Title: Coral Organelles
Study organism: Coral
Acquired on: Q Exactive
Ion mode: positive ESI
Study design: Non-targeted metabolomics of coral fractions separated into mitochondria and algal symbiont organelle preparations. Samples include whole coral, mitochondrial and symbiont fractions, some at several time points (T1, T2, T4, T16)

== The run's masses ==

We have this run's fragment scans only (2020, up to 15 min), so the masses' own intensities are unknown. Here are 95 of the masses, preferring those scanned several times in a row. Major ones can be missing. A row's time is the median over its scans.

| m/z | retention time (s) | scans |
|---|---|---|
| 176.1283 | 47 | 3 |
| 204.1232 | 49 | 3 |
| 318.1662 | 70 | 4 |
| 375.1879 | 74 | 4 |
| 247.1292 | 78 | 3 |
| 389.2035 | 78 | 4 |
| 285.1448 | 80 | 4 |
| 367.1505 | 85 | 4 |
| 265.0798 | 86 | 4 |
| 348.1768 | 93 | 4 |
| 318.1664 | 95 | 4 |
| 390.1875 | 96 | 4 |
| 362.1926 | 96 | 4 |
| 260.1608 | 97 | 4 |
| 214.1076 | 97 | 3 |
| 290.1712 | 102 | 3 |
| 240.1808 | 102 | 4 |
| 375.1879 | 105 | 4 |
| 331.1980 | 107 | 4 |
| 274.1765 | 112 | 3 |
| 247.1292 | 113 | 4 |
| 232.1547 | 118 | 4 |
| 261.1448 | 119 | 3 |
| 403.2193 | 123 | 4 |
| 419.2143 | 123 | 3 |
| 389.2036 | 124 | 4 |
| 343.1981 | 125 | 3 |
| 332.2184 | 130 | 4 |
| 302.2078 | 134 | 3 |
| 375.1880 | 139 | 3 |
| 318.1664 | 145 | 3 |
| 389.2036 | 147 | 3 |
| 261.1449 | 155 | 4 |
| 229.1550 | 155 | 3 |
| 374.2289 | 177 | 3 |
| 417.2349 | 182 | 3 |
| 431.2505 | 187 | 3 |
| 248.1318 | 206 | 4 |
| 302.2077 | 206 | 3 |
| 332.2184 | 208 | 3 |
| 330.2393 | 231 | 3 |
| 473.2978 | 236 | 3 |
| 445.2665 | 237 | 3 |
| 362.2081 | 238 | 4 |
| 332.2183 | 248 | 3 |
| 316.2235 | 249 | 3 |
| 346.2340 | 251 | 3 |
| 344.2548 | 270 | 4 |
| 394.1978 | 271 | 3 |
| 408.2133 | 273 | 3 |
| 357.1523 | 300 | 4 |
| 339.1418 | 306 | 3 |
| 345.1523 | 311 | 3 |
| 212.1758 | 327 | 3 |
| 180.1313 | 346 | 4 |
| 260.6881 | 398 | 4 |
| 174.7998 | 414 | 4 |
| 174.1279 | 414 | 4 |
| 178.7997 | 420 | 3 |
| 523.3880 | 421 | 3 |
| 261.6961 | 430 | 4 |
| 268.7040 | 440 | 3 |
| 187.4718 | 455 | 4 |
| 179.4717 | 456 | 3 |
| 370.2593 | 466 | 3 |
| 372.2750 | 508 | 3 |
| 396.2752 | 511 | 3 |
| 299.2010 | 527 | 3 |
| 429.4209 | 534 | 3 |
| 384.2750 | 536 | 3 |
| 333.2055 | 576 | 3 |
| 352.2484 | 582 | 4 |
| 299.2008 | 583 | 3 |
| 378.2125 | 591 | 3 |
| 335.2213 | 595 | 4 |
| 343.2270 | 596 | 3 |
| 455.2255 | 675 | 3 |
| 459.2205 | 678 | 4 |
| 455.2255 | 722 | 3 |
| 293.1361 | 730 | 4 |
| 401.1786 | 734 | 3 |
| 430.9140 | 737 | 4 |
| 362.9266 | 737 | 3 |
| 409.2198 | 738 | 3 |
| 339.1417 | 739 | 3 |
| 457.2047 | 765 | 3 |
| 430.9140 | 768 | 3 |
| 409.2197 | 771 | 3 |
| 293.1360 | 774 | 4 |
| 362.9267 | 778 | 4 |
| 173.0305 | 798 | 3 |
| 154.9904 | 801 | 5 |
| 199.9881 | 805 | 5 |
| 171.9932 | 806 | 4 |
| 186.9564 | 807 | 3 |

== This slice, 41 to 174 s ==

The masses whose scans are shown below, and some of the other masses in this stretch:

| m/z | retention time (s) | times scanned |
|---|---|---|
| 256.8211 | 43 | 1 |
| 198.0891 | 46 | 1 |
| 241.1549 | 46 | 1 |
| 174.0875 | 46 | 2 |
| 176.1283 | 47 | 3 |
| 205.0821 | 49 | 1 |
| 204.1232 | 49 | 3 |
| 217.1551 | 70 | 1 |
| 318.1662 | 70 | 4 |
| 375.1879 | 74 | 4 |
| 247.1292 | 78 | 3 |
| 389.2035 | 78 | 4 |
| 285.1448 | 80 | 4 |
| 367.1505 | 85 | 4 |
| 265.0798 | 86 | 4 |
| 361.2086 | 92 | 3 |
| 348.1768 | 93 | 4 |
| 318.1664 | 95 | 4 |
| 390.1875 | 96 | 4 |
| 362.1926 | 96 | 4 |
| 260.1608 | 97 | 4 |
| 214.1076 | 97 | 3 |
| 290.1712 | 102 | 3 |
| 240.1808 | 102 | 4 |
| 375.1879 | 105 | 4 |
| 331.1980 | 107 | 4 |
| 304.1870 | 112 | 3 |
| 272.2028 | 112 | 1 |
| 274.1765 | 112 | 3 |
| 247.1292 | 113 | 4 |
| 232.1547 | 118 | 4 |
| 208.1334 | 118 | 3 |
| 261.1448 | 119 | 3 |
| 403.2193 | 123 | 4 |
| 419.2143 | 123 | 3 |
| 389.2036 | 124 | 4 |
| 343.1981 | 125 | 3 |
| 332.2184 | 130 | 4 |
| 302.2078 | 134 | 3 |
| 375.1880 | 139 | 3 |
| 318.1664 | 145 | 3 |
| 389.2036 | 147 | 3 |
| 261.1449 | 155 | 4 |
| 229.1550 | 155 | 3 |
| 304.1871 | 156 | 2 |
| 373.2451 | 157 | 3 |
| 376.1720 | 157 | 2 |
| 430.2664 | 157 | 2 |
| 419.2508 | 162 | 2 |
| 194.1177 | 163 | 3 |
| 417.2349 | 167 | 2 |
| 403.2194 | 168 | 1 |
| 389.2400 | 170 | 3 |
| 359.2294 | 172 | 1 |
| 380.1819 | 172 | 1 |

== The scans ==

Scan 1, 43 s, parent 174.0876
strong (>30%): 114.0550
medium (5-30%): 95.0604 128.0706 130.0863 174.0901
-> Ion C6H12N3O3+, likely [M+H]+ of C6H11N3O3; structure open. Confidence 0.81.
Peaks: 114.0550: C5H8NO2+ (loss of CH4N2O); 95.0604: C5H7N2+ (loss of CH5NO3)
Candidates for C6H11N3O3 [M+H]+, with the chance of each: 2-oxoarginine, N=C(N)NCCCC(=O)C(=O)O (0.34); none of these (0.66)

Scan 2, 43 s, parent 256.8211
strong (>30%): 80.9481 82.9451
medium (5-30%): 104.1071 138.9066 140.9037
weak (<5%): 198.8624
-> Likely inorganic or metal-containing ion. Confidence 0.80.

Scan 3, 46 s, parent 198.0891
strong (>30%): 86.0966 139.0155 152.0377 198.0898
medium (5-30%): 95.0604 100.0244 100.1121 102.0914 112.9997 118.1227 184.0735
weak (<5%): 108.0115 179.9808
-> Ion C6H17NO4P+, likely [M]+ of C6H17NO4P; structure open. Confidence 0.75.
Peaks: 198.0898: C6H17NO4P+ (precursor); 184.0735: C5H15NO4P+ (loss of CH2); 139.0155: C3H8O4P+ (loss of C3H9N); 118.1227: C6H16NO+ (loss of HPO3); 112.9997: CH6O4P+ (loss of C5H11N); 102.0914: C5H12NO+ (loss of CH5O3P); 100.1121: C6H14N+ (loss of H3PO4); 86.0966: C5H12N+

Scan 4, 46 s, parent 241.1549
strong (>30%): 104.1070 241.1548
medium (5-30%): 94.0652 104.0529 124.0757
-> Tentative composition C12H21N2O3+. This spectrum alone may not be enough to confirm it. Confidence 0.69.
Peaks: 241.1548: C12H21N2O3+ (precursor); 124.0757: C7H10NO+; 104.1070: C5H14NO+; 94.0652: C6H8N+

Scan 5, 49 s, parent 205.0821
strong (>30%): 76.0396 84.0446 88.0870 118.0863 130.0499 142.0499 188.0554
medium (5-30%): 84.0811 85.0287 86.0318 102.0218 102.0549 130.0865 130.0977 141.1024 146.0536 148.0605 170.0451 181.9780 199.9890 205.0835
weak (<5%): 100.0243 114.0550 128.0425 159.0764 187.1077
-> [M+H]+ of C7H12N2O5; best candidate, uncertain: Glutamylglycine, NC(CCC(=O)NCC(=O)O)C(=O)O. Confidence 0.68.
Peaks: 205.0835: C7H13N2O5+ (precursor); 188.0554: C7H10NO5+ (loss of NH3); 170.0451: C7H8NO4+ (loss of H2O + NH3); 159.0764: C6H11N2O3+ (loss of CH2O2); 148.0605: C5H10NO4+ (loss of C2H3NO); 142.0499: C6H8NO3+ (loss of CH5NO2); 130.0865: C6H12NO2+ (loss of CHNO3); 130.0499: C5H8NO3+ (loss of C2H5NO2); 118.0863: C5H12NO2+ (loss of C2HNO3); 114.0550: C5H8NO2+ (loss of C2H5NO3); 102.0549: C4H8NO2+; 85.0287: C4H5O2+; 84.0811: C5H10N+; 84.0446: C4H6NO+; 76.0396: C2H6NO2+
Candidates for C7H12N2O5 [M+H]+, with the chance of each: Glutamylglycine, NC(CCC(=O)NCC(=O)O)C(=O)O (0.68); none of these (0.32)

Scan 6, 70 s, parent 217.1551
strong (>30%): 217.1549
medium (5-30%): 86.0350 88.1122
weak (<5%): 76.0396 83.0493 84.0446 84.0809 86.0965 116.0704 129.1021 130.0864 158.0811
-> Ion C10H21N2O3+, likely [M+H]+ of C10H20N2O3; structure open. Confidence 0.86. Class: Carboxylic acids and derivatives.
Peaks: 217.1549: C10H21N2O3+ (precursor); 158.0811: C7H12NO3+ (loss of C3H9N); 130.0864: C6H12NO2+ (loss of C4H9NO); 129.1021: C6H13N2O+ (loss of C4H8O2); 116.0704: C5H10NO2+; 88.1122: C5H14N+; 86.0965: C5H12N+; 84.0809: C5H10N+; 84.0446: C4H6NO+; 83.0493: C5H7O+; 76.0396: C2H6NO2+

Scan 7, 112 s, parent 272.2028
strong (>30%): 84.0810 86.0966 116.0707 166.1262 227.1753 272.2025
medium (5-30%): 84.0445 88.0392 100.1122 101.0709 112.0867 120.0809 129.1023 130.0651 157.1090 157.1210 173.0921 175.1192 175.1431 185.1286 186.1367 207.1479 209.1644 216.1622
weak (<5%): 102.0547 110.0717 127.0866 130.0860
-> Fragments with one fitting formula: 130.0651 C9H8N+, 120.0809 C8H10N+, 100.1122 C6H14N+, 86.0966 C5H12N+, 84.0810 C5H10N+, 84.0445 C4H6NO+. Commonly read as 86.0966 (leucine or isoleucine immonium), 84.0810 (lysine or pipecolate immonium), 84.0445 (glutamate or glutamine fragment), though other structures fit.

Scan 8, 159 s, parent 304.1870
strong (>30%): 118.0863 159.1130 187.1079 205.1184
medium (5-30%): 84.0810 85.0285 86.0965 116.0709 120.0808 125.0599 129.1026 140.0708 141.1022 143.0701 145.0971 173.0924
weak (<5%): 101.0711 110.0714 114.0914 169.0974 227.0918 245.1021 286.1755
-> Ion C13H26N3O5+, likely [M+H]+ of C13H25N3O5; structure open. Confidence 1.00.
Peaks: 286.1755: C13H24N3O4+ (loss of H2O); 205.1184: C8H17N2O4+ (loss of C5H9NO); 187.1079: C8H15N2O3+; 173.0924: C7H13N2O3+; 169.0974: C8H13N2O2+; 159.1130: C7H15N2O2+; 145.0971: C6H13N2O2+; 143.0701: C7H11O3+; 141.1022: C7H13N2O+; 140.0708: C7H10NO2+; 129.1026: C6H13N2O+; 125.0599: C7H9O2+; 120.0808: C8H10N+; 118.0863: C5H12NO2+; 116.0709: C5H10NO2+; 114.0914: C6H12NO+; 110.0714: C5H8N3+; 101.0711: C4H9N2O+; 86.0965: C5H12N+; 85.0285: C4H5O2+; 84.0810: C5H10N+

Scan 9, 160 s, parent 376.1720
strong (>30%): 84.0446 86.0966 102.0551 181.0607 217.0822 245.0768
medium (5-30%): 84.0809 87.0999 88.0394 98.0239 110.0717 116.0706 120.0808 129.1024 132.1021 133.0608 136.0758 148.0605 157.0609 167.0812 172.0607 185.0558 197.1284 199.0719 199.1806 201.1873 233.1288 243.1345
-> Ion C15H26N3O8+, likely [M+H]+ of C15H25N3O8; structure open. Confidence 0.97.
Peaks: 245.0768: C9H13N2O6+; 243.1345: C11H19N2O4+; 233.1288: C13H17N2O2+; 217.0822: C8H13N2O5+; 199.1806: C11H23N2O+; 199.0719: C8H11N2O4+; 197.1284: C10H17N2O2+; 185.0558: C7H9N2O4+; 181.0607: C8H9N2O3+; 172.0607: C7H10NO4+; 167.0812: C8H11N2O2+; 157.0609: C6H9N2O3+; 148.0605: C5H10NO4+; 136.0758: C8H10NO+; 133.0608: C4H9N2O3+; 132.1021: C6H14NO2+; 129.1024: C6H13N2O+; 120.0808: C8H10N+; 116.0706: C5H10NO2+; 110.0717: C5H8N3+; 102.0551: C4H8NO2+; 98.0239: C4H4NO2+; 88.0394: C3H6NO2+; 86.0966: C5H12N+; 84.0809: C5H10N+; 84.0446: C4H6NO+
Candidates for C15H25N3O8 [M+H]+, with the chance of each: Asp-Glu-Leu, CC(C)CC(NC(=O)C(CCC(=O)O)NC(=O)C(N)CC(=O)O)C(=O)O (0.10); Asp-Glu-Ile, CCC(C)C(NC(=O)C(CCC(=O)O)NC(=O)C(N)CC(=O)O)C(=O)O (0.07); Glu-Asp-Ile, CCC(C)C(NC(=O)C(CC(=O)O)NC(=O)C(N)CCC(=O)O)C(=O)O (0.04); none of these (0.79)

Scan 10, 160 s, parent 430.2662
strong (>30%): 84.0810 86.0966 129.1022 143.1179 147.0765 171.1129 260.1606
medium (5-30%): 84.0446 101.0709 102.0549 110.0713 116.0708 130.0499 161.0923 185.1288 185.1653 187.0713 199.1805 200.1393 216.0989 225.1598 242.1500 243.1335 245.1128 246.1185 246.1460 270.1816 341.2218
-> Ion C19H36N5O6+, likely [M+H]+ of C19H35N5O6; structure open. Confidence 0.98.
Peaks: 341.2218: C19H27N5O+•; 270.1816: C13H24N3O3+; 260.1606: C11H22N3O4+; 245.1128: C10H17N2O5+; 243.1335: C11H19N2O4+; 242.1500: C11H20N3O3+; 225.1598: C12H21N2O2+; 216.0989: C8H14N3O4+; 200.1393: C9H18N3O2+; 199.1805: C11H23N2O+; 187.0713: C7H11N2O4+; 185.1653: C10H21N2O+; 185.1288: C9H17N2O2+; 171.1129: C8H15N2O2+; 161.0923: C6H13N2O3+; 147.0765: C5H11N2O3+; 143.1179: C7H15N2O+; 130.0499: C5H8NO3+; 129.1022: C6H13N2O+; 116.0708: C5H10NO2+; 110.0713: C5H8N3+; 102.0549: C4H8NO2+; 101.0709: C4H9N2O+; 86.0966: C5H12N+; 84.0810: C5H10N+; 84.0446: C4H6NO+

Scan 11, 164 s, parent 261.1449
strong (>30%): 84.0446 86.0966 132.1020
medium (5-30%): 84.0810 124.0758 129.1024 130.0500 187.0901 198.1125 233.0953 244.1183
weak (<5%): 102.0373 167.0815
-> Tentative: gamma-Glutamylleucine (C11H20N2O5, [M+H]+), CC(C)CC(N=C(O)CCC(N)C(=O)O)C(=O)O, or a close isomer.
Peaks: 244.1183: C11H18NO5+ (loss of NH3); 198.1125: C10H16NO3+ (loss of CH5NO2); 132.1020: C6H14NO2+; 130.0500: C5H8NO3+; 86.0966: C5H12N+; 84.0446: C4H6NO+

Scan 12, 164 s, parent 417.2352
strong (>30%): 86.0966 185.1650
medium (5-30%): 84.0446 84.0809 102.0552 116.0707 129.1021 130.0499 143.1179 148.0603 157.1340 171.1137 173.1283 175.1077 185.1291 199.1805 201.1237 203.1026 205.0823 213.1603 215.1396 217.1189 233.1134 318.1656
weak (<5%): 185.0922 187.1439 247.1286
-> Ion C18H33N4O7+, likely [M+H]+ of C18H32N4O7; structure open. Confidence 0.96. Class: Polypeptides.
Peaks: 318.1656: C13H24N3O6+ (loss of C5H9NO); 247.1286: C10H19N2O5+; 233.1134: C9H17N2O5+; 217.1189: C9H17N2O4+; 215.1396: C10H19N2O3+; 213.1603: C11H21N2O2+; 205.0823: C7H13N2O5+; 203.1026: C8H15N2O4+; 201.1237: C9H17N2O3+; 199.1805: C11H23N2O+; 187.1439: C9H19N2O2+; 185.1650: C10H21N2O+; 185.1291: C9H17N2O2+; 185.0922: C8H13N2O3+; 175.1077: C7H15N2O3+; 173.1283: C8H17N2O2+; 171.1137: C8H15N2O2+; 157.1340: C8H17N2O+; 148.0603: C5H10NO4+; 143.1179: C7H15N2O+; 130.0499: C5H8NO3+; 129.1021: C6H13N2O+; 116.0707: C5H10NO2+; 102.0552: C4H8NO2+; 86.0966: C5H12N+; 84.0809: C5H10N+; 84.0446: C4H6NO+

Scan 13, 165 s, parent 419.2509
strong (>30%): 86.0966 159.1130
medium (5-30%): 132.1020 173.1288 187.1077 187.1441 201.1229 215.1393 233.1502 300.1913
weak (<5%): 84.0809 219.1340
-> Ion C18H35N4O7+, likely [M+H]+ of C18H34N4O7; structure open. Confidence 0.96.
Peaks: 300.1913: C14H26N3O4+; 233.1502: C10H21N2O4+; 219.1340: C9H19N2O4+; 215.1393: C10H19N2O3+; 201.1229: C9H17N2O3+; 187.1441: C9H19N2O2+; 187.1077: C8H15N2O3+; 173.1288: C8H17N2O2+; 159.1130: C7H15N2O2+; 132.1020: C6H14NO2+; 86.0966: C5H12N+; 84.0809: C5H10N+

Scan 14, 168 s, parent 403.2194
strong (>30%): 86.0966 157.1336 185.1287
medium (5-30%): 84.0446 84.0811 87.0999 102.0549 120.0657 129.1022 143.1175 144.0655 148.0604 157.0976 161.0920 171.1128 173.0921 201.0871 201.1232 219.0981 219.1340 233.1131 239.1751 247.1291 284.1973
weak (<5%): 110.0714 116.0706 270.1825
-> Ion C17H31N4O7+, likely [M+H]+ of C17H30N4O7; structure open. Confidence 0.76.
Peaks: 284.1973: C14H26N3O3+; 247.1291: C10H19N2O5+; 239.1751: C13H23N2O2+; 233.1131: C9H17N2O5+; 219.1340: C9H19N2O4+; 219.0981: C8H15N2O5+; 201.1232: C9H17N2O3+; 201.0871: C8H13N2O4+; 185.1287: C9H17N2O2+; 173.0921: C7H13N2O3+; 171.1128: C8H15N2O2+; 161.0920: C6H13N2O3+; 157.1336: C8H17N2O+; 157.0976: C7H13N2O2+; 148.0604: C5H10NO4+; 144.0655: C6H10NO3+; 143.1175: C7H15N2O+; 129.1022: C6H13N2O+; 120.0657: C4H10NO3+; 116.0706: C5H10NO2+; 110.0714: C5H8N3+; 102.0549: C4H8NO2+; 86.0966: C5H12N+; 84.0811: C5H10N+; 84.0446: C4H6NO+

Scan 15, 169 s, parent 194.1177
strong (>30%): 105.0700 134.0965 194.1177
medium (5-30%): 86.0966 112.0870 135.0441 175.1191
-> Ion C11H16NO2+, likely [M+H]+ of C11H15NO2; structure open. Confidence 0.98.
Peaks: 194.1177: C11H16NO2+ (precursor); 135.0441: C8H7O2+ (loss of C3H9N); 134.0965: C9H12N+ (loss of C2H4O2); 105.0700: C8H9+ (loss of C3H7NO2); 86.0966: C5H12N+
Candidates for C11H15NO2 [M+H]+, with the chance of each: 3-(2-phenylethylamino)propanoic acid, O=C(O)CCNCCc1ccccc1 (0.34); none of these (0.66)

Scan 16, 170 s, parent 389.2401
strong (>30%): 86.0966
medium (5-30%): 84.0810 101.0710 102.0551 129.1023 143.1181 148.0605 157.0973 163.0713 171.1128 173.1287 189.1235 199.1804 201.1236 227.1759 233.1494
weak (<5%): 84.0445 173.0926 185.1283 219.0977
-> Ion C17H33N4O6+, likely [M+H]+ of C17H32N4O6; structure open. Confidence 0.90.
Peaks: 233.1494: C10H21N2O4+; 227.1759: C12H23N2O2+; 219.0977: C8H15N2O5+; 201.1236: C9H17N2O3+; 199.1804: C11H23N2O+; 189.1235: C8H17N2O3+; 185.1283: C9H17N2O2+; 173.1287: C8H17N2O2+; 173.0926: C7H13N2O3+; 171.1128: C8H15N2O2+; 163.0713: C5H11N2O4+; 157.0973: C7H13N2O2+; 148.0605: C5H10NO4+; 143.1181: C7H15N2O+; 129.1023: C6H13N2O+; 102.0551: C4H8NO2+; 101.0710: C4H9N2O+; 86.0966: C5H12N+; 84.0810: C5H10N+; 84.0445: C4H6NO+

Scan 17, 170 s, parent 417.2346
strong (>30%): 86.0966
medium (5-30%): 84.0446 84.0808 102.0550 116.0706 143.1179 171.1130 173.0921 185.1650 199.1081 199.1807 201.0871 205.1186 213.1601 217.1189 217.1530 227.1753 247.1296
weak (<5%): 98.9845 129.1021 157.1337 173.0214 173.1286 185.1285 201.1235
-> Ion C18H33N4O7+, likely [M+H]+ of C18H32N4O7; structure open. Confidence 0.92. Class: Polypeptides.
Peaks: 247.1296: C10H19N2O5+; 227.1753: C12H23N2O2+; 217.1189: C9H17N2O4+; 213.1601: C11H21N2O2+; 205.1186: C8H17N2O4+; 201.1235: C9H17N2O3+; 201.0871: C8H13N2O4+; 199.1807: C11H23N2O+; 199.1081: C9H15N2O3+; 185.1650: C10H21N2O+; 185.1285: C9H17N2O2+; 173.1286: C8H17N2O2+; 173.0921: C7H13N2O3+; 171.1130: C8H15N2O2+; 157.1337: C8H17N2O+; 143.1179: C7H15N2O+; 129.1021: C6H13N2O+; 116.0706: C5H10NO2+; 102.0550: C4H8NO2+; 86.0966: C5H12N+; 84.0808: C5H10N+; 84.0446: C4H6NO+

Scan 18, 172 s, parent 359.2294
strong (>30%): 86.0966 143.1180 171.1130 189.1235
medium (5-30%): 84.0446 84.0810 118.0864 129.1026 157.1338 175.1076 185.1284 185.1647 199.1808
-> Ion C16H31N4O5+, likely [M+H]+ of C16H30N4O5; structure open. Confidence 0.94.
Peaks: 199.1808: C11H23N2O+; 189.1235: C8H17N2O3+; 185.1647: C10H21N2O+; 185.1284: C9H17N2O2+; 175.1076: C7H15N2O3+; 171.1130: C8H15N2O2+; 157.1338: C8H17N2O+; 143.1180: C7H15N2O+; 129.1026: C6H13N2O+; 118.0864: C5H12NO2+; 86.0966: C5H12N+; 84.0810: C5H10N+; 84.0446: C4H6NO+

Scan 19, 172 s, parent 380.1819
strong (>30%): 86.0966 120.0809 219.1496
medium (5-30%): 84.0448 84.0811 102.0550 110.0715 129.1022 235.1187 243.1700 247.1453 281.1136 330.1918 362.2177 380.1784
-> Ion C18H26N3O6+, likely [M+H]+ of C18H25N3O6; structure open. Confidence 0.80.
Peaks: 380.1784: C18H26N3O6+ (precursor); 281.1136: C13H17N2O5+ (loss of C5H9NO); 247.1453: C14H19N2O2+; 243.1700: C12H23N2O3+; 235.1187: C10H19O6+; 219.1496: C13H19N2O+; 129.1022: C6H13N2O+; 120.0809: C8H10N+; 110.0715: C5H8N3+; 102.0550: C4H8NO2+; 86.0966: C5H12N+; 84.0811: C5H10N+; 84.0448: C4H6NO+

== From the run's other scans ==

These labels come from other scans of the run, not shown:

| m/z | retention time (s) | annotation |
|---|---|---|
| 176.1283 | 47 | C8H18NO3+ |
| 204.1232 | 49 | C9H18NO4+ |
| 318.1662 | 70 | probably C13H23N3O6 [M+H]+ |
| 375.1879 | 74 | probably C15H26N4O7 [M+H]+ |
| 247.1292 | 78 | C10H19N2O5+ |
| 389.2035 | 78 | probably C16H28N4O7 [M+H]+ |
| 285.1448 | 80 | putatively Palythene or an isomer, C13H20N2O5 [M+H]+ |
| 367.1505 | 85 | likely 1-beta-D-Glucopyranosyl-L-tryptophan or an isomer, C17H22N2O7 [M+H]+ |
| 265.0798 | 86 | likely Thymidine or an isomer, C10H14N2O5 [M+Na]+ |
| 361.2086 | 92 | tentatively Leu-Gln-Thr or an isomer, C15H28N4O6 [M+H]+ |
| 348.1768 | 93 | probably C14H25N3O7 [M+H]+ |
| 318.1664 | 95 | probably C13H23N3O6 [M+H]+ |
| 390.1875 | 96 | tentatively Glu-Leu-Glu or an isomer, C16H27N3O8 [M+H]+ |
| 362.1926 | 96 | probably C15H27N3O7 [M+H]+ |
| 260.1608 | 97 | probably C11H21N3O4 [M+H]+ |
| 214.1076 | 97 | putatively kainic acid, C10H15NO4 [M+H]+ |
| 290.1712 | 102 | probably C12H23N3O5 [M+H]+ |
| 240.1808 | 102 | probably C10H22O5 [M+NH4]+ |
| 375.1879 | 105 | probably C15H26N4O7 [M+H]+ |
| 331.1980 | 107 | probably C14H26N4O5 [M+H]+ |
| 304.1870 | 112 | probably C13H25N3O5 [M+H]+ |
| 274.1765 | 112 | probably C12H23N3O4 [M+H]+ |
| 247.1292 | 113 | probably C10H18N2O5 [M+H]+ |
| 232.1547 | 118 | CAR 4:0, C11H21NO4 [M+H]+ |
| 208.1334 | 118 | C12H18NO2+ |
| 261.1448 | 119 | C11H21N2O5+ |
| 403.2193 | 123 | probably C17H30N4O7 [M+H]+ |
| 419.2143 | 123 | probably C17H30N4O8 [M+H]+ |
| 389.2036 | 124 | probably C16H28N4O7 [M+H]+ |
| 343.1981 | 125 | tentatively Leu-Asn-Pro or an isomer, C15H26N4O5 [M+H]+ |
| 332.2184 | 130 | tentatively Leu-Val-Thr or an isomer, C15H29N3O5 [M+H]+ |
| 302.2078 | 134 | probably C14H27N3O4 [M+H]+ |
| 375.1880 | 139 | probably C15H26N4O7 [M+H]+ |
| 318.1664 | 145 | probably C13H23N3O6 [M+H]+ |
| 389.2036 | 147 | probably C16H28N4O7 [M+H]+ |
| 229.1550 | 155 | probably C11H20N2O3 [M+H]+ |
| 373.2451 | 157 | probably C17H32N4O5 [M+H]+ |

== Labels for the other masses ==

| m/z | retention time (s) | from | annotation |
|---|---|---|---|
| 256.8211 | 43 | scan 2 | probably an inorganic or metal-containing ion |
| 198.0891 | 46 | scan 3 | probably C6H17NO4P [M]+ |
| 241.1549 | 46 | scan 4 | tentatively C12H21N2O3+ |
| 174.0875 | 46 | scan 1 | probably C6H11N3O3 [M+H]+ |
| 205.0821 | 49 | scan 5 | tentatively Glutamylglycine, C7H12N2O5 [M+H]+ |
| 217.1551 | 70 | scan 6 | probably C10H20N2O3 [M+H]+ |
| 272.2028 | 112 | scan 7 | unlabelled |
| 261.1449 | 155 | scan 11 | tentatively gamma-Glutamylleucine or an isomer, C11H20N2O5 [M+H]+ |
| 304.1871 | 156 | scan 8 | probably C13H25N3O5 [M+H]+ |
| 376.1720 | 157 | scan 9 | probably C15H25N3O8 [M+H]+ |
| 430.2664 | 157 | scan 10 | probably C19H35N5O6 [M+H]+ |
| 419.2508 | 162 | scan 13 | probably C18H34N4O7 [M+H]+ |
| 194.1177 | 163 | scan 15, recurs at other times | probably C11H15NO2 [M+H]+ (perhaps background, or a peak's tail) |
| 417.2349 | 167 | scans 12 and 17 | probably C18H32N4O7 [M+H]+ |
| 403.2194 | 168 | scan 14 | probably C17H30N4O7 [M+H]+ |
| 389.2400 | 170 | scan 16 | probably C17H32N4O6 [M+H]+ |
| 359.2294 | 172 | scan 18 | probably C16H30N4O5 [M+H]+ |
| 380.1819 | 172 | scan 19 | probably C18H25N3O6 [M+H]+ |